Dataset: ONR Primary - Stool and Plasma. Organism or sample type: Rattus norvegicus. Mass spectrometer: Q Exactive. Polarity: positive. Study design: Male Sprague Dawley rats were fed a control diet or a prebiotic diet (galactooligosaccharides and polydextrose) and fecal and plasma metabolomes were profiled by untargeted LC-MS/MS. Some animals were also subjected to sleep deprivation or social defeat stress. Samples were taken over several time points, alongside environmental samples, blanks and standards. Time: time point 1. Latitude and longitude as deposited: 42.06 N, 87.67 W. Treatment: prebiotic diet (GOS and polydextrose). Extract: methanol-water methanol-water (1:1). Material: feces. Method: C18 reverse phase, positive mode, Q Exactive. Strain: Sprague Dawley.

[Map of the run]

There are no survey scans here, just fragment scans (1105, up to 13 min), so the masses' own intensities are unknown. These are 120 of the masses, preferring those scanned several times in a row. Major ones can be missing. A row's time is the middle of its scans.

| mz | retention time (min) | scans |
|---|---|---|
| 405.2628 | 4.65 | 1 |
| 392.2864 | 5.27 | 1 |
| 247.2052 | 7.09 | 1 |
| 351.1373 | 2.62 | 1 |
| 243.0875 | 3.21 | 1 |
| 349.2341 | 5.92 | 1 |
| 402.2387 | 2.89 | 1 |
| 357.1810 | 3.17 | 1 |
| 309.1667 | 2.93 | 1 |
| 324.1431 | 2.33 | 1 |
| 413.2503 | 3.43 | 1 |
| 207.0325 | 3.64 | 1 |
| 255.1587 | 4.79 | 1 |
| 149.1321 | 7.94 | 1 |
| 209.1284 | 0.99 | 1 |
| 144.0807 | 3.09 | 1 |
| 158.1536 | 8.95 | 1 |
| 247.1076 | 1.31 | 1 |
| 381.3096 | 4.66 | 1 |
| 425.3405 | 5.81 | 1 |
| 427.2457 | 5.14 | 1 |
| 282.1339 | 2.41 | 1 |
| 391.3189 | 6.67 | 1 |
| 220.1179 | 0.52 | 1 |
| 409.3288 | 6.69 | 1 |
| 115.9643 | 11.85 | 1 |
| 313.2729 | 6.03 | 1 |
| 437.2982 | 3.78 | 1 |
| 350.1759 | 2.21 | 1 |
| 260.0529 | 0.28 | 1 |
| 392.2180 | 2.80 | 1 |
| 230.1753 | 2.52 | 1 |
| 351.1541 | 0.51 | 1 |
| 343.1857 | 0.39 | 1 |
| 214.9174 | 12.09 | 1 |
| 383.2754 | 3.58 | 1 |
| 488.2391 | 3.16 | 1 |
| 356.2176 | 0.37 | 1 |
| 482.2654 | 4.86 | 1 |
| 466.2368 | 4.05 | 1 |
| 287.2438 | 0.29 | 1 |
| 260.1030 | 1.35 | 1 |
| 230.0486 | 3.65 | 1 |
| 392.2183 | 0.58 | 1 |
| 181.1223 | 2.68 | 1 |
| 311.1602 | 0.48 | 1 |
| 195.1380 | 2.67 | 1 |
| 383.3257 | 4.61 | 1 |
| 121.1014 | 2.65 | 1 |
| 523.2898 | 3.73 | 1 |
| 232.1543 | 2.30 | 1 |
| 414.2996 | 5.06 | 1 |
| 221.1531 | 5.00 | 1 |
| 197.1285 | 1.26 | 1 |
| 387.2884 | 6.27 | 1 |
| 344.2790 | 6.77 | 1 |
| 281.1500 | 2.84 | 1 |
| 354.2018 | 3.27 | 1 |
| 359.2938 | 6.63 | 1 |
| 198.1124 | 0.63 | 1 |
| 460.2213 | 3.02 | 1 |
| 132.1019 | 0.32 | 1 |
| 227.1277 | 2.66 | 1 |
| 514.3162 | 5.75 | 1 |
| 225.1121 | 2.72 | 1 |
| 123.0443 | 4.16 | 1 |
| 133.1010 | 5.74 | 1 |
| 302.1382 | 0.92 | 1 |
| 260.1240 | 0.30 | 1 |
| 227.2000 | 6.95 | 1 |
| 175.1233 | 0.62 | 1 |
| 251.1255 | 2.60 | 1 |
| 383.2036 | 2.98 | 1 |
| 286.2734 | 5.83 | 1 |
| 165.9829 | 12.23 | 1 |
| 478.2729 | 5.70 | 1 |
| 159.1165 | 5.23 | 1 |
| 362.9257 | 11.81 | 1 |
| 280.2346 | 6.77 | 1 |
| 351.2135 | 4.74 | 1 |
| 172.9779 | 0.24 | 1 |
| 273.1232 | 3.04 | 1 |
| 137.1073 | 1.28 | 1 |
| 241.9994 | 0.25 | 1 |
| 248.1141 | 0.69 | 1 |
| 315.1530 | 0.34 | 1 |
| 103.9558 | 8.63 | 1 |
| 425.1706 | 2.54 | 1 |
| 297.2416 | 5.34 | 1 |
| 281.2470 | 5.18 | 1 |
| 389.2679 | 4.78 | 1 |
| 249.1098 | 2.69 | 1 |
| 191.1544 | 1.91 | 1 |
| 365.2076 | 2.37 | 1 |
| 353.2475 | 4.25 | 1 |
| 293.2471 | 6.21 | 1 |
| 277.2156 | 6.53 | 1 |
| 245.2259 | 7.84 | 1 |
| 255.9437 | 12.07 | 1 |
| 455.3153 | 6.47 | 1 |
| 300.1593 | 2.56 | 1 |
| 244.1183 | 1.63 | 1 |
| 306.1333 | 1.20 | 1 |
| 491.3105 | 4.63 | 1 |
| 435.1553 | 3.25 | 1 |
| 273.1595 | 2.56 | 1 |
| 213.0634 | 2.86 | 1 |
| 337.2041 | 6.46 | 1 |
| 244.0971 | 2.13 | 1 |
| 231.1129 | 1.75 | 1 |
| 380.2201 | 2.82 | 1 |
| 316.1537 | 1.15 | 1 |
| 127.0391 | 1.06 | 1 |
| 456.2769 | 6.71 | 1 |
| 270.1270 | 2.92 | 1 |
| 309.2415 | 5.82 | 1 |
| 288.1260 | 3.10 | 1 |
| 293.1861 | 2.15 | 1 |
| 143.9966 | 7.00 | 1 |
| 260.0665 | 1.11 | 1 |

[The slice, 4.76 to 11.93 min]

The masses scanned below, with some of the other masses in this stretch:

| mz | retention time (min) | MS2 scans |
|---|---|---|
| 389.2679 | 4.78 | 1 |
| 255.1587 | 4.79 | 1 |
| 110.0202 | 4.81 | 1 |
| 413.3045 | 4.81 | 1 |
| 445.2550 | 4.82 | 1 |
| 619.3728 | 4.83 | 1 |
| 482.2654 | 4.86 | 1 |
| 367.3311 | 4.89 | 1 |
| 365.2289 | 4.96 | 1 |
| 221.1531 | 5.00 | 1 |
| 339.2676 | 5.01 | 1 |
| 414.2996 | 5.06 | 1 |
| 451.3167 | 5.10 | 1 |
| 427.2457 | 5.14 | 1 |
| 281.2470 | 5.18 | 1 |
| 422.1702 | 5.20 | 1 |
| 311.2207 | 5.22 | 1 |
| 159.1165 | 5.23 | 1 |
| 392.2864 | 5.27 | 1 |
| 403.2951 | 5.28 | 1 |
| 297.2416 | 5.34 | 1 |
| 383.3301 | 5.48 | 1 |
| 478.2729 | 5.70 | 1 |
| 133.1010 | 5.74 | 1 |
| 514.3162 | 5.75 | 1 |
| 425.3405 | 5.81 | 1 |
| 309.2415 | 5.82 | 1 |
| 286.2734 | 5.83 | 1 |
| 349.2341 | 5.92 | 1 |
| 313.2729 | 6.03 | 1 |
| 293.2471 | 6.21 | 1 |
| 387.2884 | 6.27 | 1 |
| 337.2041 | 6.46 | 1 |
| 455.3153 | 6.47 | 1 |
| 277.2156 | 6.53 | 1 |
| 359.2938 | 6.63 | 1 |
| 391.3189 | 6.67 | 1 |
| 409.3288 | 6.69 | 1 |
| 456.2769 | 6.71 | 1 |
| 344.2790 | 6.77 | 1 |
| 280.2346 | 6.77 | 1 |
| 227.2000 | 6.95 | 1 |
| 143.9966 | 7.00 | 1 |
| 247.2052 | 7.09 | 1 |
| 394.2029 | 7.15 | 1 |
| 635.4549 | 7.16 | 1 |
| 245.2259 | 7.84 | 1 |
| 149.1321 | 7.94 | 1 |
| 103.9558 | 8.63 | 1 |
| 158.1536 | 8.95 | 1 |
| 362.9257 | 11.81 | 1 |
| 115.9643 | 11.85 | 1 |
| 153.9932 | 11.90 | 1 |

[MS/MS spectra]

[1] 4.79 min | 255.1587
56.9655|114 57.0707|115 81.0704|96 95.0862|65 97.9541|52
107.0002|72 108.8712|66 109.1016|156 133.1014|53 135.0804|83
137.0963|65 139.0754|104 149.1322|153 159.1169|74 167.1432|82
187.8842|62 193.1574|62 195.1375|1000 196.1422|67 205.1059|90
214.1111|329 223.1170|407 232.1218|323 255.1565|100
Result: Tentative composition C14H23O4+. Estimated probability 0.70.
Peak assignments: 255.1565 C14H23O4+ precursor | 195.1375 C12H19O2+ | 167.1432 C11H19O+ | 159.1169 C12H15+ | 149.1322 C11H17+ | 139.0754 C8H11O2+ | 137.0963 C9H13O+ | 135.0804 C9H11O+ | 133.1014 C10H13+ | 109.1016 C8H13+ | 95.0862 C7H11+ | 81.0704 C6H9+ | 57.0707 C4H9+

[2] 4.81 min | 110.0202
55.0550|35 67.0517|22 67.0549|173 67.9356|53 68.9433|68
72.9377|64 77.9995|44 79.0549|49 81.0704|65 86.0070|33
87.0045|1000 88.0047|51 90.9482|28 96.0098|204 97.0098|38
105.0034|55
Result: Likely inorganic or metal-containing ion. This scan alone may not settle the call. Estimated probability 0.90.

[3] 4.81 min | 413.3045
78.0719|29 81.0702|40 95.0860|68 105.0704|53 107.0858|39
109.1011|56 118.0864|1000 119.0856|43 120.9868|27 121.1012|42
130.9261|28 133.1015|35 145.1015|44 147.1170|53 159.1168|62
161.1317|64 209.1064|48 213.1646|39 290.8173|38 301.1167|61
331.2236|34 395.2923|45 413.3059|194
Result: Ion formula C27H41O3+; adduct and structure open. This scan alone may not settle the call. Much of the strong signal is not assigned to this ion.

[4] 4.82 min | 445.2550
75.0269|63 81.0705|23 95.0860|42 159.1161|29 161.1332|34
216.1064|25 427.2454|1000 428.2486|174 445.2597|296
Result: Ion C24H38NaO6+, likely [M+Na]+ of C24H38O6; structure open. Estimated probability 0.93.
Peak assignments: 445.2597 C24H38NaO6+ precursor | 427.2454 C24H36NaO5+ | 95.0860 C7H11+

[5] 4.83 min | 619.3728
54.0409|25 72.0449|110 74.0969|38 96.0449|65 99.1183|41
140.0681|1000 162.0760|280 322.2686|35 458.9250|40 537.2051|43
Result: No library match. No formula scored well. Small ions: 96.0449 C5H6NO+, 72.0449 C3H6NO+.

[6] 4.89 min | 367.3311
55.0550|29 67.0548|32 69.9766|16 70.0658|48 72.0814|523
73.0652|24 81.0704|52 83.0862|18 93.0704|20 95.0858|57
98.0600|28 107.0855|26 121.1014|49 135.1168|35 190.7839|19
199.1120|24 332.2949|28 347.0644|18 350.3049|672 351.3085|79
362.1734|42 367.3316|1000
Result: Ion formula C22H43N2O2+; adduct and structure open. Estimated probability 0.99.
Peak assignments: 367.3316 C22H43N2O2+ precursor | 350.3049 C22H40NO2+ | 332.2949 C22H38NO+ | 135.1168 C10H15+ | 121.1014 C9H13+ | 98.0600 C5H8NO+ | 95.0858 C7H11+ | 81.0704 C6H9+ | 72.0814 C4H10N+ | 70.0658 C4H8N+ | 67.0548 C5H7+ | 55.0550 C4H7+

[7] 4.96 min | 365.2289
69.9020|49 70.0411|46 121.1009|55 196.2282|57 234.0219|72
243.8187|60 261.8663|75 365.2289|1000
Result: Tentative composition C19H34NaO5+. Another ion of the same compound would help confirm this.

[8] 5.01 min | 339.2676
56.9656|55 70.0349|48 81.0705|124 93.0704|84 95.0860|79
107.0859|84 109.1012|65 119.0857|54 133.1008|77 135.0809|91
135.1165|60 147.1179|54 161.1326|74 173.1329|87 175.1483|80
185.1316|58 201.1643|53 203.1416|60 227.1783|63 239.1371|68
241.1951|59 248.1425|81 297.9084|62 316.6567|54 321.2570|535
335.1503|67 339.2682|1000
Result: Tentative composition C24H35O+. Estimated probability 0.82.
Peak assignments: 339.2682 C24H35O+ precursor | 321.2570 C24H33+ | 241.1951 C18H25+ | 201.1643 C15H21+ | 175.1483 C13H19+ | 173.1329 C13H17+ | 161.1326 C12H17+ | 147.1179 C11H15+ | 135.1165 C10H15+ | 135.0809 C9H11O+ | 133.1008 C10H13+ | 119.0857 C9H11+ | 109.1012 C8H13+ | 107.0859 C8H11+ | 95.0860 C7H11+ | 93.0704 C7H9+ | 81.0705 C6H9+

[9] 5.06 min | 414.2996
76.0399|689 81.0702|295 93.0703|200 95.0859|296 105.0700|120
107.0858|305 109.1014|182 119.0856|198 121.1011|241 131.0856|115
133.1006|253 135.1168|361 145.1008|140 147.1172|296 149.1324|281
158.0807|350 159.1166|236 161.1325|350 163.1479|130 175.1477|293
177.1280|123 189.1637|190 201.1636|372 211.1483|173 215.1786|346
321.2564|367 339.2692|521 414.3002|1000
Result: Putatively Glycoursodeoxycholic acid (C26H43NO5, [M+H-2H2O]+): N(CC(=O)O)C(=O)CCC(C)C1CCC2C3C(O)CC4CC(O)CCC4(C)C3CCC12C Ambiguous: glycodeoxycholic acid (CC(CCC(=O)NCC(=O)O)C1CCC2C3CCC4CC(O)CCC4(C)C3CC(O)C12C) fits too.
Peak assignments: 414.3002 C26H40NO3+ precursor | 339.2692 C24H35O+ | 211.1483 C16H19+ | 201.1636 C15H21+ | 189.1637 C14H21+ | 177.1280 C12H17O+ | 175.1477 C13H19+ | 163.1479 C12H19+ | 161.1325 C12H17+ | 159.1166 C12H15+ | 158.0807 C7H12NO3+ | 149.1324 C11H17+ | 147.1172 C11H15+ | 145.1008 C11H13+ | 135.1168 C10H15+ | 133.1006 C10H13+ | 131.0856 C10H11+ | 121.1011 C9H13+ | 119.0856 C9H11+ | 109.1014 C8H13+ | 107.0858 C8H11+ | 105.0700 C8H9+ | 95.0859 C7H11+ | 93.0703 C7H9+ | 81.0702 C6H9+ | 76.0399 C2H6NO2+

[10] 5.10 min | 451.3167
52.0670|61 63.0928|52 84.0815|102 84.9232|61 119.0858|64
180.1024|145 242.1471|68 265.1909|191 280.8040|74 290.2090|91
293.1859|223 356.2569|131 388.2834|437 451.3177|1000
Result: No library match. No formula scored well. Small ions: 119.0858 C9H11+, 84.0815 C5H10N+. Possible markers: 84.0815 (lysine or pipecolate immonium).

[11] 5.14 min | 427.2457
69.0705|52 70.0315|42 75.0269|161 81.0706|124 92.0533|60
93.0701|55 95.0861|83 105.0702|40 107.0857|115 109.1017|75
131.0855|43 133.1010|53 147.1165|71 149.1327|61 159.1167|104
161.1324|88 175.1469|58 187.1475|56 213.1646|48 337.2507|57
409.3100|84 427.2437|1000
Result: Tentative composition C24H36NaO5+. Another ion of the same compound would help confirm this. Estimated probability 0.63.
Peak assignments: 427.2437 C24H36NaO5+ precursor | 337.2507 C22H34NaO+ | 213.1646 C16H21+ | 187.1475 C14H19+ | 161.1324 C12H17+ | 159.1167 C12H15+ | 149.1327 C11H17+ | 147.1165 C11H15+ | 133.1010 C10H13+ | 131.0855 C10H11+ | 109.1017 C8H13+ | 107.0857 C8H11+ | 105.0702 C8H9+ | 95.0861 C7H11+ | 93.0701 C7H9+ | 81.0706 C6H9+ | 69.0705 C5H9+

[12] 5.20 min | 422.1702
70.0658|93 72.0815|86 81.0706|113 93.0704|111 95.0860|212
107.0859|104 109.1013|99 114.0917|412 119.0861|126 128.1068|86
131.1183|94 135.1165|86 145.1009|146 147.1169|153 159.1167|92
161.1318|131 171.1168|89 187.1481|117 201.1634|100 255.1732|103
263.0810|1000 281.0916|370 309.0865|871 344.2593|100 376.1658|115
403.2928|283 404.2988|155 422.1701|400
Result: Ion C23H24N3O5+, likely [M+H]+ of C23H23N3O5; structure open. Estimated probability 0.76.
Peak assignments: 422.1701 C23H24N3O5+ precursor | 376.1658 C22H22N3O3+ | 309.0865 C17H13N2O4+ | 281.0916 C16H13N2O3+ | 263.0810 C16H11N2O2+ | 187.1481 C14H19+ | 171.1168 C13H15+ | 161.1318 C12H17+ | 159.1167 C12H15+ | 147.1169 C11H15+ | 145.1009 C11H13+ | 135.1165 C10H15+ | 131.1183 C6H15N2O+ | 128.1068 C7H14NO+ | 119.0861 C9H11+ | 114.0917 C6H12NO+ | 109.1013 C8H13+ | 107.0859 C8H11+ | 95.0860 C7H11+ | 93.0704 C7H9+ | 81.0706 C6H9+ | 72.0815 C4H10N+ | 70.0658 C4H8N+

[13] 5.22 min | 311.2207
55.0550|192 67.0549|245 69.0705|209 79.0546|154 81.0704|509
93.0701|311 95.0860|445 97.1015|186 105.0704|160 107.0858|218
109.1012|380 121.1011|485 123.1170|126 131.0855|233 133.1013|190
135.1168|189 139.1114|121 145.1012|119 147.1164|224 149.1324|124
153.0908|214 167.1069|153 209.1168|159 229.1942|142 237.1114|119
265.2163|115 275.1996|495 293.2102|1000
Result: Ion formula C18H31O4+; adduct and structure open. Estimated probability 1.00.
Peak assignments: 293.2102 C18H29O3+ | 265.2163 C17H29O2+ | 209.1168 C12H17O3+ | 167.1069 C10H15O2+ | 153.0908 C9H13O2+ | 149.1324 C11H17+ | 147.1164 C11H15+ | 145.1012 C11H13+ | 139.1114 C9H15O+ | 135.1168 C10H15+ | 133.1013 C10H13+ | 131.0855 C10H11+ | 123.1170 C9H15+ | 121.1011 C9H13+ | 109.1012 C8H13+ | 107.0858 C8H11+ | 105.0704 C8H9+ | 97.1015 C7H13+ | 95.0860 C7H11+ | 93.0701 C7H9+ | 81.0704 C6H9+ | 79.0546 C6H7+ | 69.0705 C5H9+ | 67.0549 C5H7+ | 55.0550 C4H7+

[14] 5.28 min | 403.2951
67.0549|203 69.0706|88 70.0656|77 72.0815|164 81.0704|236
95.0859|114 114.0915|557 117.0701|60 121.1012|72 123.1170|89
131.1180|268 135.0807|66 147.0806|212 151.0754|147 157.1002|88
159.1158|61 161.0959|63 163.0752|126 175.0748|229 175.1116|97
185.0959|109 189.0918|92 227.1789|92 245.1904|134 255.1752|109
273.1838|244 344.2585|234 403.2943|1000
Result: Tentative composition C24H39N2O3+. Estimated probability 0.52.
Peak assignments: 403.2943 C24H39N2O3+ precursor | 344.2585 C22H34NO2+ | 255.1752 C18H23O+ | 245.1904 C17H25O+ | 227.1789 C17H23+ | 189.0918 C12H13O2+ | 185.0959 C13H13O+ | 175.1116 C12H15O+ | 175.0748 C11H11O2+ | 163.0752 C10H11O2+ | 161.0959 C11H13O+ | 151.0754 C9H11O2+ | 147.0806 C10H11O+ | 135.0807 C9H11O+ | 131.1180 C6H15N2O+ | 123.1170 C9H15+ | 121.1012 C9H13+ | 117.0701 C9H9+ | 114.0915 C6H12NO+ | 95.0859 C7H11+ | 81.0704 C6H9+ | 72.0815 C4H10N+ | 70.0656 C4H8N+ | 69.0706 C5H9+ | 67.0549 C5H7+

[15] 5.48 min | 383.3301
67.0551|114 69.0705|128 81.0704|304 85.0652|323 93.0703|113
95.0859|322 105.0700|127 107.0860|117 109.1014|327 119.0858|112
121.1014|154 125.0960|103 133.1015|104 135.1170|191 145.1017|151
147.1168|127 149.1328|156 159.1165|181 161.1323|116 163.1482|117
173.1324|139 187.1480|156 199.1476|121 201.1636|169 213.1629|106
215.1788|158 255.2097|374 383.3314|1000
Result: Ion C27H43O+, likely [M+H-2H2O]+ of C27H46O3; structure open. Estimated probability 0.84. Likely class: Steroids and steroid derivatives.
Peak assignments: 383.3314 C27H43O+ precursor | 215.1788 C16H23+ | 201.1636 C15H21+ | 199.1476 C15H19+ | 187.1480 C14H19+ | 173.1324 C13H17+ | 163.1482 C12H19+ | 161.1323 C12H17+ | 159.1165 C12H15+ | 149.1328 C11H17+ | 147.1168 C11H15+ | 145.1017 C11H13+ | 135.1170 C10H15+ | 133.1015 C10H13+ | 125.0960 C8H13O+ | 121.1014 C9H13+ | 119.0858 C9H11+ | 109.1014 C8H13+ | 107.0860 C8H11+ | 105.0700 C8H9+ | 95.0859 C7H11+ | 93.0703 C7H9+ | 85.0652 C5H9O+ | 81.0704 C6H9+ | 69.0705 C5H9+ | 67.0551 C5H7+

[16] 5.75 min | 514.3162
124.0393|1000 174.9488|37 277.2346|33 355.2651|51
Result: Tentative composition C30H44NO6+. Estimated probability 0.88.
Peak assignments: 124.0393 C6H6NO2+

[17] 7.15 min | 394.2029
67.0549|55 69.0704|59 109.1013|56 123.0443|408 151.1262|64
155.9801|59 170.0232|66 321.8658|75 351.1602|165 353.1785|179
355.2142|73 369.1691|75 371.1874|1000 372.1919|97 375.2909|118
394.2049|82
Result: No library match. No formula scored well. Small ions: 123.0443 C7H7O2+, 109.1013 C8H13+, 69.0704 C5H9+, 67.0549 C5H7+.

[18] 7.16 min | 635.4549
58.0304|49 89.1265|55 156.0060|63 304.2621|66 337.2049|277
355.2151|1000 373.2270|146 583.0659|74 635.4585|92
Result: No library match. Candidate ion formulas, none certain: C34H69O6P2+, score 0.35.

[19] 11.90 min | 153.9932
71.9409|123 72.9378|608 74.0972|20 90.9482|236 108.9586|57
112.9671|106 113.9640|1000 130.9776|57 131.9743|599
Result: Likely inorganic or metal-containing ion. Estimated probability 0.80.

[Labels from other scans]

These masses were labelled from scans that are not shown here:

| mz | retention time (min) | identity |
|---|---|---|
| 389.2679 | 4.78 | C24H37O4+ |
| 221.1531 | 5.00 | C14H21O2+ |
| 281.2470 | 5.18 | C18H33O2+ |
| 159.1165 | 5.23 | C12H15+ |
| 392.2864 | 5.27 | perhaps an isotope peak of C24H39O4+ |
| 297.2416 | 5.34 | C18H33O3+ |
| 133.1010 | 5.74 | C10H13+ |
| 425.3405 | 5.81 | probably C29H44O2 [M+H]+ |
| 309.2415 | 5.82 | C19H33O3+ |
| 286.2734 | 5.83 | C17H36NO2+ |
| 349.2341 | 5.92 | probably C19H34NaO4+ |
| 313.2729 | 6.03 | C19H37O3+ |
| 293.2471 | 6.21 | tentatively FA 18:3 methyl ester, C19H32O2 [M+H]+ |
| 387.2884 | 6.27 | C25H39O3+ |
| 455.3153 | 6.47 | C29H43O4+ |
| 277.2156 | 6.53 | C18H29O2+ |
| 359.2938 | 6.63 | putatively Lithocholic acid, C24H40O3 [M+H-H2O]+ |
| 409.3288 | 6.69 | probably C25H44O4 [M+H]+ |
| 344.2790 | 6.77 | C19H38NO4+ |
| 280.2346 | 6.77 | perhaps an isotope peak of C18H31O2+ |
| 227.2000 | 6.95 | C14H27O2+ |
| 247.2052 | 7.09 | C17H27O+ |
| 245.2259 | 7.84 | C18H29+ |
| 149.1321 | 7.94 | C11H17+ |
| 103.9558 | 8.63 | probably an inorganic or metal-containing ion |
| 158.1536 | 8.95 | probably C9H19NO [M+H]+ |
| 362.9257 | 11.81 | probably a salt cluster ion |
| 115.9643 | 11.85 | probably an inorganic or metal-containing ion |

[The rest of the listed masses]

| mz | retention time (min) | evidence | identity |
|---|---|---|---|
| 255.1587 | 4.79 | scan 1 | tentatively C14H23O4+ |
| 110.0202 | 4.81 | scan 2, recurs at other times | probably an inorganic or metal-containing ion (perhaps background, or a peak's tail) |
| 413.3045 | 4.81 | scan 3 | probably C27H41O3+ (the spectrum may be mixed) |
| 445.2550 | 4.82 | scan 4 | probably C24H38O6 [M+Na]+ |
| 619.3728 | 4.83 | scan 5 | unlabelled |
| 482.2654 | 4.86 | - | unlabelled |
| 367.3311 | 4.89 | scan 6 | C22H43N2O2+ |
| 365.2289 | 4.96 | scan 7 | tentatively C19H34NaO5+ |
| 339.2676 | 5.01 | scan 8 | tentatively C24H35O+ |
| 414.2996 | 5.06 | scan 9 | putatively Glycoursodeoxycholic acid or an isomer, C26H43NO5 [M+H-2H2O]+ |
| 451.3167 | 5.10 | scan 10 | unlabelled |
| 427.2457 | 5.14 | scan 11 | tentatively C24H36NaO5+ |
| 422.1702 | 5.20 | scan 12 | probably C23H23N3O5 [M+H]+ |
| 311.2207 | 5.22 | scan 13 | C18H31O4+ |
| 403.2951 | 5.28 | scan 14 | tentatively C24H39N2O3+ |
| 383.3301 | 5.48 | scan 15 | probably C27H46O3 [M+H-2H2O]+ |
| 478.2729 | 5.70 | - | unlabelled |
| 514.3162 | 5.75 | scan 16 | tentatively C30H44NO6+ |
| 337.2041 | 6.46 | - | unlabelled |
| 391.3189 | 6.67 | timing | probably [M+H-H2O]+ of the molecule that gives 409.3288 (C25H44O4) |
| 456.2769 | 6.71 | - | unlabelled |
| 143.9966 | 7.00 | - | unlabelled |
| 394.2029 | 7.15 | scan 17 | unlabelled |
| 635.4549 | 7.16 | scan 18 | unlabelled |
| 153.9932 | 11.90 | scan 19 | probably an inorganic or metal-containing ion |

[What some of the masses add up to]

- At 6.69 min, 2 masses probably come from one molecule, C25H44O4: 409.3288 [M+H]+ and 391.3189 [M+H-H2O]+.